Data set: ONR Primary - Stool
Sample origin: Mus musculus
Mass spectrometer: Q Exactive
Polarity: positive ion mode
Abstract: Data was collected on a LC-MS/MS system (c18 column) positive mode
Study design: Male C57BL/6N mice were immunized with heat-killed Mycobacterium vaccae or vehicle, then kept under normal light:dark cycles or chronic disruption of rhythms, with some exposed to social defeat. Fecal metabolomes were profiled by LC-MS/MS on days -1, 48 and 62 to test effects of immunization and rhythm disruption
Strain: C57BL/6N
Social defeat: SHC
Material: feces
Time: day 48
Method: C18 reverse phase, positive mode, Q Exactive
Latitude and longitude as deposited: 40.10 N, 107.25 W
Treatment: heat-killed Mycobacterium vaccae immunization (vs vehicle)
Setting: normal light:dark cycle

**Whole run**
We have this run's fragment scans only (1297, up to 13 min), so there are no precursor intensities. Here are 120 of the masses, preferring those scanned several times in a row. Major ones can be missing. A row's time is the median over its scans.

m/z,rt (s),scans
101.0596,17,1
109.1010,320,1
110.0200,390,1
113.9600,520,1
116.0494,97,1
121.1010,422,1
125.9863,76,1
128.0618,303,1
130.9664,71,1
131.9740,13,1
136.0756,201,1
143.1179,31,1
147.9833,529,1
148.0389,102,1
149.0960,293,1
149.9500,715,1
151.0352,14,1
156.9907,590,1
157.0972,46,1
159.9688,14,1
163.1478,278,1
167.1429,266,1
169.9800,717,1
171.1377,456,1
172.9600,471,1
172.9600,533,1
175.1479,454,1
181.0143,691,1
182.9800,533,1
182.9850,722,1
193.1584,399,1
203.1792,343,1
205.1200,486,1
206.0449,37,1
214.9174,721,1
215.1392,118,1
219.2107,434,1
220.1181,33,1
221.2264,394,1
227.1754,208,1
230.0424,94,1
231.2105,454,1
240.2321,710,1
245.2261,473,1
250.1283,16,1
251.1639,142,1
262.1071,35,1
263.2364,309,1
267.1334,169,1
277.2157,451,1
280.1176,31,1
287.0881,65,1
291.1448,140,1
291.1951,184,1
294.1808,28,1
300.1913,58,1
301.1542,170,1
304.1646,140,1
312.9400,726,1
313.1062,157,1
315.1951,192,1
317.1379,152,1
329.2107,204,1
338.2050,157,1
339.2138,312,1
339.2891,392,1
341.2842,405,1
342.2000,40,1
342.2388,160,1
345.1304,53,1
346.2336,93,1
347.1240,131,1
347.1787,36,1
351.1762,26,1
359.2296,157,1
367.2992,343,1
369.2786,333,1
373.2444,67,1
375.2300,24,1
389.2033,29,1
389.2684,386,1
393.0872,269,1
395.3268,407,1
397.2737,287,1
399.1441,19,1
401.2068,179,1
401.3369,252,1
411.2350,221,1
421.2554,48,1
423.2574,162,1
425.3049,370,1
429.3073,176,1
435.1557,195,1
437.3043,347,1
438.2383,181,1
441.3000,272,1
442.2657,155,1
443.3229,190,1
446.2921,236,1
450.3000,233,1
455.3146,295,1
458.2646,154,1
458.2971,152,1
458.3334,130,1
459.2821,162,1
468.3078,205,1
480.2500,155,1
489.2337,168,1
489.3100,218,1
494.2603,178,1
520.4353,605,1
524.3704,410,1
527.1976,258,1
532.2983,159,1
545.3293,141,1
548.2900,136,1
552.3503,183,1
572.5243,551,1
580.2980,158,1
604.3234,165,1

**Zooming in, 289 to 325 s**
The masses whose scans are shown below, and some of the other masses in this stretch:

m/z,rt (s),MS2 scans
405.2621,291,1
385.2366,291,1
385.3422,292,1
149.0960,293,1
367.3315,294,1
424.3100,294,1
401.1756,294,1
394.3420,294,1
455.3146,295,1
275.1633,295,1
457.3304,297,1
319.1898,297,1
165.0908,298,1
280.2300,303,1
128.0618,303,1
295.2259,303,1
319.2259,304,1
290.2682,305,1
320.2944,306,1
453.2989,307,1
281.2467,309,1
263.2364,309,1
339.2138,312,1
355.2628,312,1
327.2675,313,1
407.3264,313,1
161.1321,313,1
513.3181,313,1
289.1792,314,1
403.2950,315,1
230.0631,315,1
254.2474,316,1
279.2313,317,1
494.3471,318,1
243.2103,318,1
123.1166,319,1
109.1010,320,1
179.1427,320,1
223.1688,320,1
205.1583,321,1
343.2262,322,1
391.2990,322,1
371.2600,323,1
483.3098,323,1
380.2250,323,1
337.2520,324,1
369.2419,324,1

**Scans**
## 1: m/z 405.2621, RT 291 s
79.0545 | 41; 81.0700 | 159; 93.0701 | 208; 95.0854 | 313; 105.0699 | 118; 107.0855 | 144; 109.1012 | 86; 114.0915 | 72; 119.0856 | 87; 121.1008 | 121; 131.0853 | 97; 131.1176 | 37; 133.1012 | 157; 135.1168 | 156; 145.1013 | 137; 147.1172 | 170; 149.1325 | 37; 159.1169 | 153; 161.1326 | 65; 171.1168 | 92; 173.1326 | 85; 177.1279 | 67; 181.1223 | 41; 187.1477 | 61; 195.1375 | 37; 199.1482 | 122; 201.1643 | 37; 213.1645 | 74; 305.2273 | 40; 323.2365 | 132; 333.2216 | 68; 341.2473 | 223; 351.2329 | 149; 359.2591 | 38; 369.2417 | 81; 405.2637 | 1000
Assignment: Assigned product ions: 341.2473 C23H33O2+, 147.1172 C11H15+, 95.0854 C7H11+, 93.0701 C7H9+. Composition C24H37O5+; not identified further. (p = 1.00)

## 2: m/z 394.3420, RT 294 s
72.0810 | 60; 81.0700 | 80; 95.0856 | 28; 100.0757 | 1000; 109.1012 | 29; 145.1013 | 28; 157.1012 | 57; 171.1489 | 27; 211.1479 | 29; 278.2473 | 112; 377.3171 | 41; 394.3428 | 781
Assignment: Fragments: 377.3171 C23H41N2O2+, 278.2473 C18H32NO+, 157.1012 C12H13+, 100.0757 C5H10NO+, 81.0700 C6H9+, 72.0810 C4H10N+. Likely formula C23H43N3O2 ([M+H]+, ion C23H44N3O2+). (p = 0.96).
Possible structures for C23H43N3O2 [M+H]+ (probability): CCCCCC=CCC=CCCCC(=O)NCCCCNCCCNC(C)=O (in silico), p=0.15; not listed, p=0.85

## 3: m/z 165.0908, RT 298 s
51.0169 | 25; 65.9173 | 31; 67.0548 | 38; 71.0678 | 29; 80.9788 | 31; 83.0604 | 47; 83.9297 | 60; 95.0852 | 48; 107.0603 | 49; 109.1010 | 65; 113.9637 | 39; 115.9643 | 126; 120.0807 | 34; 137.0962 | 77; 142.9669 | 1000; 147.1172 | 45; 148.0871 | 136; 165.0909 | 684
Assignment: Ion formula probably C10H13O2+. Possibly formed in the source.

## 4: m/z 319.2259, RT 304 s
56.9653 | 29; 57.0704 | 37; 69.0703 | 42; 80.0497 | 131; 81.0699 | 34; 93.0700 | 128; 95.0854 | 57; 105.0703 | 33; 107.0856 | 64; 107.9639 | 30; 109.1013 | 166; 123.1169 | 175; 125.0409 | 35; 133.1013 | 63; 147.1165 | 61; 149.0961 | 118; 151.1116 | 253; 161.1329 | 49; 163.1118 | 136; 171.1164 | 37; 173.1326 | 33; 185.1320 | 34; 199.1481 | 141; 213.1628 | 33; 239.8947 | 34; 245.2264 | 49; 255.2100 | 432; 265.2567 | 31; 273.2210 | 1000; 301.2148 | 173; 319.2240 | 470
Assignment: Fragment formulas: 273.2210 C19H29O+, 255.2100 C19H27+, 151.1116 C10H15O+. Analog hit: 7-hydroxy-1,4a-dimethyl-9-oxo-7-propan-2-yl-2,3,4,4b,5,6,10,10a-octahydrophenanthrene-1-carboxylic acid | CC(C)C1(O)C=C2C(=O)CC3C(C)(C(=O)O)CCCC3(C)C2CC1 | [M+H-H2O]+ | delta +2.0157 | +H2. 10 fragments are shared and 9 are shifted. Ion formula C20H31O3+. The link is tentative.

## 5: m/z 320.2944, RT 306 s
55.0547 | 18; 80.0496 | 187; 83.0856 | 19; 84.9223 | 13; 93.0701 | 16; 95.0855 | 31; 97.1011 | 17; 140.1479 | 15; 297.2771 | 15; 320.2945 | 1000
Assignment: Fragments: 95.0855 C7H11+, 83.0856 C6H11+, 80.0496 C5H6N+. Likely formula C21H38NO ([M]+, ion C21H38NO+). (p = 0.81).
Possible structures for C21H38NO [M]+ (probability): 16-pyridin-1-ium-1-ylhexadecan-1-ol, OCCCCCCCCCCCCCCCC[n+]1ccccc1, p=0.16; not listed, p=0.84

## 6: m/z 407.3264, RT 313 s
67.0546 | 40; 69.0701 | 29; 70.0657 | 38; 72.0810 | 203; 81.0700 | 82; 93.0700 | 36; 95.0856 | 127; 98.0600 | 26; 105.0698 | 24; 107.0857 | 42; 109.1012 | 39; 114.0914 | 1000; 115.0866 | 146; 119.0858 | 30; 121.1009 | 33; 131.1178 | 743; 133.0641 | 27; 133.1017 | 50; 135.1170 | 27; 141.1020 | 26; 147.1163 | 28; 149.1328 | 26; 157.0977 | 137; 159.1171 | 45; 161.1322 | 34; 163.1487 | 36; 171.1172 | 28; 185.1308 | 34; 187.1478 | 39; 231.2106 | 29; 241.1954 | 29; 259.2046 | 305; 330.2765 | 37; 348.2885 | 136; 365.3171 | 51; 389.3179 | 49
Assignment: Fragments: 259.2046 C18H27O+, 157.0977 C7H13N2O2+, 131.1178 C6H15N2O+, 115.0866 C5H11N2O+, 114.0914 C6H12NO+, 72.0810 C4H10N+. Likely formula C24H42N2O3 ([M+H]+, ion C24H43N2O3+). (p = 0.71)

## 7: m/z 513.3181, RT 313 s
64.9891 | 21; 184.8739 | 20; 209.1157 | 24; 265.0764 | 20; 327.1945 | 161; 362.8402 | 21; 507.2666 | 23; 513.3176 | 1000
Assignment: Ion formula probably C29H46NaO6+. (p = 0.71)

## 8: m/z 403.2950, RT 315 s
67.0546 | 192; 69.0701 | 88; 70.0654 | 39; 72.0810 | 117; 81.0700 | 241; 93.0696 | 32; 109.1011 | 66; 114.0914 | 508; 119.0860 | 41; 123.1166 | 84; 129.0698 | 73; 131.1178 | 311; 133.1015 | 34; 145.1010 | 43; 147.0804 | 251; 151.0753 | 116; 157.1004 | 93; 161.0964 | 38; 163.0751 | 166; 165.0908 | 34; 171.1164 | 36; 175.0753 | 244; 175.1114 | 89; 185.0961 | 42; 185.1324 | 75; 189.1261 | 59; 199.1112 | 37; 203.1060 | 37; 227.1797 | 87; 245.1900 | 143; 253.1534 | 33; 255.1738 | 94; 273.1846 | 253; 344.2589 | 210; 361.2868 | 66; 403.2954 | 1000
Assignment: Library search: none. Ranked ion formulas (unconfirmed): C24H39N2O3+ 0.84. The first would be C24H38N2O3 as [M+H]+. Under C24H39N2O3+: peaks explained: 131.1178 C6H15N2O+, 114.0914 C6H12NO+.

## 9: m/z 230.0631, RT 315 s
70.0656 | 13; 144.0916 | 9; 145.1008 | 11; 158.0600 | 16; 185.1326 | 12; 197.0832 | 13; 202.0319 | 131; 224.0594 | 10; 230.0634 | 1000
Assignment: Assigned ions: 202.0319 C11H8NOS+, 158.0600 C10H8NO+. Likely formula C13H11NOS ([M+H]+, ion C13H12NOS+). (p = 0.87).
Possible structures for C13H11NOS [M+H]+ (probability): CCN1C(=O)c2cccc3c(S)ccc1c23 (in silico), p=0.13; not listed, p=0.87

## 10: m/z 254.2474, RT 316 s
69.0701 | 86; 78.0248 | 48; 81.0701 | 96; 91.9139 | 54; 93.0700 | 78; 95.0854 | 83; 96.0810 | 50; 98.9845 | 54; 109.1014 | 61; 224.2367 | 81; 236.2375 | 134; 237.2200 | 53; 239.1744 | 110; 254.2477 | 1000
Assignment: Composition C16H32NO+; not identified further. (p = 0.98)

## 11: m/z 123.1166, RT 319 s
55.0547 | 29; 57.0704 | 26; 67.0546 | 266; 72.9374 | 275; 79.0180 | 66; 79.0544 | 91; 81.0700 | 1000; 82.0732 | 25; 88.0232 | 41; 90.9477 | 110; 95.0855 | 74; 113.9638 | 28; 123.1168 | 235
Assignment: Fragments: 95.0855 C7H11+, 81.0700 C6H9+, 79.0544 C6H7+, 67.0546 C5H7+. Composition C9H15+; not identified further. (p = 1.00)

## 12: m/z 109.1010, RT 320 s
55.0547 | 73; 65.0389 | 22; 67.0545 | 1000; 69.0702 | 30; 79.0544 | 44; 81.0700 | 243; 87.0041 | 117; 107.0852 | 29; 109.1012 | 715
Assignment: Composition C8H13+; not identified further. (p = 1.00)

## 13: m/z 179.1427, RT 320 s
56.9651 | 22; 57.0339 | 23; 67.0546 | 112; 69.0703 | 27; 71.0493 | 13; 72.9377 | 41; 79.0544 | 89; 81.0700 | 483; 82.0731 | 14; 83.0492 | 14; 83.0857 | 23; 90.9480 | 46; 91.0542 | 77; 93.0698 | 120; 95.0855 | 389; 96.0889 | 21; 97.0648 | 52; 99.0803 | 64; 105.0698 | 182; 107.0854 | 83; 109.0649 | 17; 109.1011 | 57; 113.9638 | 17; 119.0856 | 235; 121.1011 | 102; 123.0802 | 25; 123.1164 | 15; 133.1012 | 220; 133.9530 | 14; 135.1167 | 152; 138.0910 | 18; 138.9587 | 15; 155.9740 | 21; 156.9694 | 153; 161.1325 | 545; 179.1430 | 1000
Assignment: Composition C12H19O+; not identified further. (p = 1.00)

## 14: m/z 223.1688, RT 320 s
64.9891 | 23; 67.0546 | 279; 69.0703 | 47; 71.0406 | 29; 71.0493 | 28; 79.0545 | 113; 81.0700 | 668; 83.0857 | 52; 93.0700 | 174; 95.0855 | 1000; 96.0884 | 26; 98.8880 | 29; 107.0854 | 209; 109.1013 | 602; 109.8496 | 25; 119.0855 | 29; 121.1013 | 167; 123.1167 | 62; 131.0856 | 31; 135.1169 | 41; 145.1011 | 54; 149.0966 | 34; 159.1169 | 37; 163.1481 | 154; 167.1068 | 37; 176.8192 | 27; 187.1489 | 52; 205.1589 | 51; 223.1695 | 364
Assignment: Composition C14H23O2+; not identified further. (p = 1.00)

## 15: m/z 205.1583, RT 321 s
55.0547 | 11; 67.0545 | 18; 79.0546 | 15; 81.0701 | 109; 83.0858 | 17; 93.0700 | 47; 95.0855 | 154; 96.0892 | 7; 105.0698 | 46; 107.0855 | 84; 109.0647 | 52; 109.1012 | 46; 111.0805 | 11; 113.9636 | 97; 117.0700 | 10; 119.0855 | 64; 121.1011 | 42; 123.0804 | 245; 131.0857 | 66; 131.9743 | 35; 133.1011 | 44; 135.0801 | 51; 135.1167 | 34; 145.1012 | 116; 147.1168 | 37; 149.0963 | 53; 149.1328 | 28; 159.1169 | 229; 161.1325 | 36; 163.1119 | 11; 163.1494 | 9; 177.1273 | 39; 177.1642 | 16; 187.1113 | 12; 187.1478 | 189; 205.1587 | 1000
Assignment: Composition C14H21O+; not identified further. (p = 1.00)

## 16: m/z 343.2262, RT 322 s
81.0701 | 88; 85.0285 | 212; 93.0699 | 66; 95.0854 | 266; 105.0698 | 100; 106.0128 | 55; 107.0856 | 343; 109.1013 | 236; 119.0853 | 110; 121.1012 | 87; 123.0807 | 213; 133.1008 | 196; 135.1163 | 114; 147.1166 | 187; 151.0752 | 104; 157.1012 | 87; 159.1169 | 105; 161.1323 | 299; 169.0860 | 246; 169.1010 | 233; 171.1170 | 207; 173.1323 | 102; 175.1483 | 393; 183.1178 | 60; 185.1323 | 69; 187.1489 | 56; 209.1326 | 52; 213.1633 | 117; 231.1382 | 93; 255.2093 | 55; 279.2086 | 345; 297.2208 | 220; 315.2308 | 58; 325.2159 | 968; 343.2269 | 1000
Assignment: Assigned product ions: 325.2159 C22H29O2+, 175.1483 C13H19+, 161.1323 C12H17+, 107.0856 C8H11+. Composition C22H31O3+; not identified further. (p = 0.99).
Possible structures for C22H32O4 [M+H-H2O]+ (probability): CC12CCC(O)CC1CCC1C2CCC2C(C3=CC(=O)OC3)CCC21O, p=0.23; CC12CCC3C4CCC(O)CC4CCC3C1(O)CCC2C1=CC(=O)OC1, p=0.03; not listed, p=0.74

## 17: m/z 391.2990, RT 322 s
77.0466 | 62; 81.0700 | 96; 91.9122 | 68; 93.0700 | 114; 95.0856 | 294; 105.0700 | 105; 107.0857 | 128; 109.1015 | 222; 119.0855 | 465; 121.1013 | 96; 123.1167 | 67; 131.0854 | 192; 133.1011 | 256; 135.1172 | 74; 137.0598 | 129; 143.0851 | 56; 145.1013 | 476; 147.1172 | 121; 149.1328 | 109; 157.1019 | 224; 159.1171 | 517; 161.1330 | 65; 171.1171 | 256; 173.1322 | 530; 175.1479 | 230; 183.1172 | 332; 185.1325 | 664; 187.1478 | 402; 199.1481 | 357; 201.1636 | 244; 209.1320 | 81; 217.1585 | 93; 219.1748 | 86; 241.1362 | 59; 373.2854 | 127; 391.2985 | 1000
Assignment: Assigned ions: 185.1325 C14H17+, 173.1322 C13H17+, 159.1171 C12H15+, 145.1013 C11H13+. Ion formula probably C28H39O+. (p = 0.75)

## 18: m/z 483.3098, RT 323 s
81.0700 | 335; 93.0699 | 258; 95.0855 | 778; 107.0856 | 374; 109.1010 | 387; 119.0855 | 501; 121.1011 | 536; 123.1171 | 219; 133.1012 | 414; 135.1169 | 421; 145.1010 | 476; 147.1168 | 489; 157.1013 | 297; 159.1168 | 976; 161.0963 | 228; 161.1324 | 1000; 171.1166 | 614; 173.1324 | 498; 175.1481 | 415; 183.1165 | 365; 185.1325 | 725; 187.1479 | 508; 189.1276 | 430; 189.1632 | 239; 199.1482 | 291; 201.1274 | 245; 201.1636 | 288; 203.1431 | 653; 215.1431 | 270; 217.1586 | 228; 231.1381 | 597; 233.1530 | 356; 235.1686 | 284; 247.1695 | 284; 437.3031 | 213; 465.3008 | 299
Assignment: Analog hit: Arjungenin | CC1(C)CCC2(C(=O)O)CCC3(C)C(=CCC4C5(C)CC(O)C(O)C(C)(CO)C5CCC43C)C2C1O | [M+H-H2O]+ | delta -4.0313 | -H4. (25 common, 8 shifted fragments) Ion formula C30H43O5+. The formula is firmer than the structure.

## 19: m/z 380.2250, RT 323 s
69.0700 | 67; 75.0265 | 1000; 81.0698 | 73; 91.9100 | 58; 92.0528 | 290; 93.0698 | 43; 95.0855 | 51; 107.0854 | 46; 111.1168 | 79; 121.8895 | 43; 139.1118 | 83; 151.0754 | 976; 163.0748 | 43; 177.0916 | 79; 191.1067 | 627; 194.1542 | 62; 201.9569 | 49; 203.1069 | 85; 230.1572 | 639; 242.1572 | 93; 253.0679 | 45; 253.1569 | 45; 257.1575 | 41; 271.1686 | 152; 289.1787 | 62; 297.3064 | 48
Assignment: Likely formula C21H33NO3S ([M+H]+, ion C21H34NO3S+). (p = 0.98). Likely class: Benzopyrans.
Possible structures for C21H33NO3S [M+H]+ (probability): CSCCNC(=O)C(C)CCCC1(C)CCc2cc(O)c(C)c(C)c2O1 (in silico), p=0.21; not listed, p=0.79

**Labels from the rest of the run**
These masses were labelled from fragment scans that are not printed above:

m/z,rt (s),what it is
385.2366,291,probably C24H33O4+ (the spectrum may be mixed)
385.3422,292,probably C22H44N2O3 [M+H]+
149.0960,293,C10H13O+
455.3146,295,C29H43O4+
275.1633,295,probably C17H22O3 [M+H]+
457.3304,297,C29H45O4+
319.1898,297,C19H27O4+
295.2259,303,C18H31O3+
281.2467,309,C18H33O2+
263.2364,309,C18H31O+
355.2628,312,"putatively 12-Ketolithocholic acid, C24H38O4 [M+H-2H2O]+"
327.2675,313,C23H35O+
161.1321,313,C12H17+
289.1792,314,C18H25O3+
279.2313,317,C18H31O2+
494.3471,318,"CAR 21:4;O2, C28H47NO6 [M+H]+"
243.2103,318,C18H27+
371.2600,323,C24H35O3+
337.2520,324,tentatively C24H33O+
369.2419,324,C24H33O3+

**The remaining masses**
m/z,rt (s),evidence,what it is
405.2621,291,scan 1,C24H37O5+
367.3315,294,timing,probably [M+H-H2O]+ of the molecule that gives 385.3422 (C22H44N2O3)
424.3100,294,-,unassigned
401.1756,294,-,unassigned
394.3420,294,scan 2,probably C23H43N3O2 [M+H]+
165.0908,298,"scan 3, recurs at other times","tentatively C10H13O2+ (perhaps background, or a peak's tail)"
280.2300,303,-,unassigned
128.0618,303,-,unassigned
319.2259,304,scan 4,C20H31O3+
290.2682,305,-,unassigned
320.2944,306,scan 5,probably C21H38NO [M]+
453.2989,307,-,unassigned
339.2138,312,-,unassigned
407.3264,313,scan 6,probably C24H42N2O3 [M+H]+
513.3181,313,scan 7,tentatively C29H46NaO6+
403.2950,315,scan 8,unassigned
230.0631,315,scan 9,probably C13H11NOS [M+H]+
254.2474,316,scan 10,C16H32NO+
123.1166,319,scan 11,C9H15+
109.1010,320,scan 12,C8H13+
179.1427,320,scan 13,C12H19O+
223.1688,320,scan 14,C14H23O2+
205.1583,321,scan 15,C14H21O+
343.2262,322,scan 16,C22H31O3+
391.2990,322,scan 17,tentatively C28H39O+
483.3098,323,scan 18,C30H43O5+
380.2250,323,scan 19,probably C21H33NO3S [M+H]+

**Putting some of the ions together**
- At 292 s, 2 masses probably come from one molecule, C22H44N2O3: 385.3422 [M+H]+ and 367.3315 [M+H-H2O]+.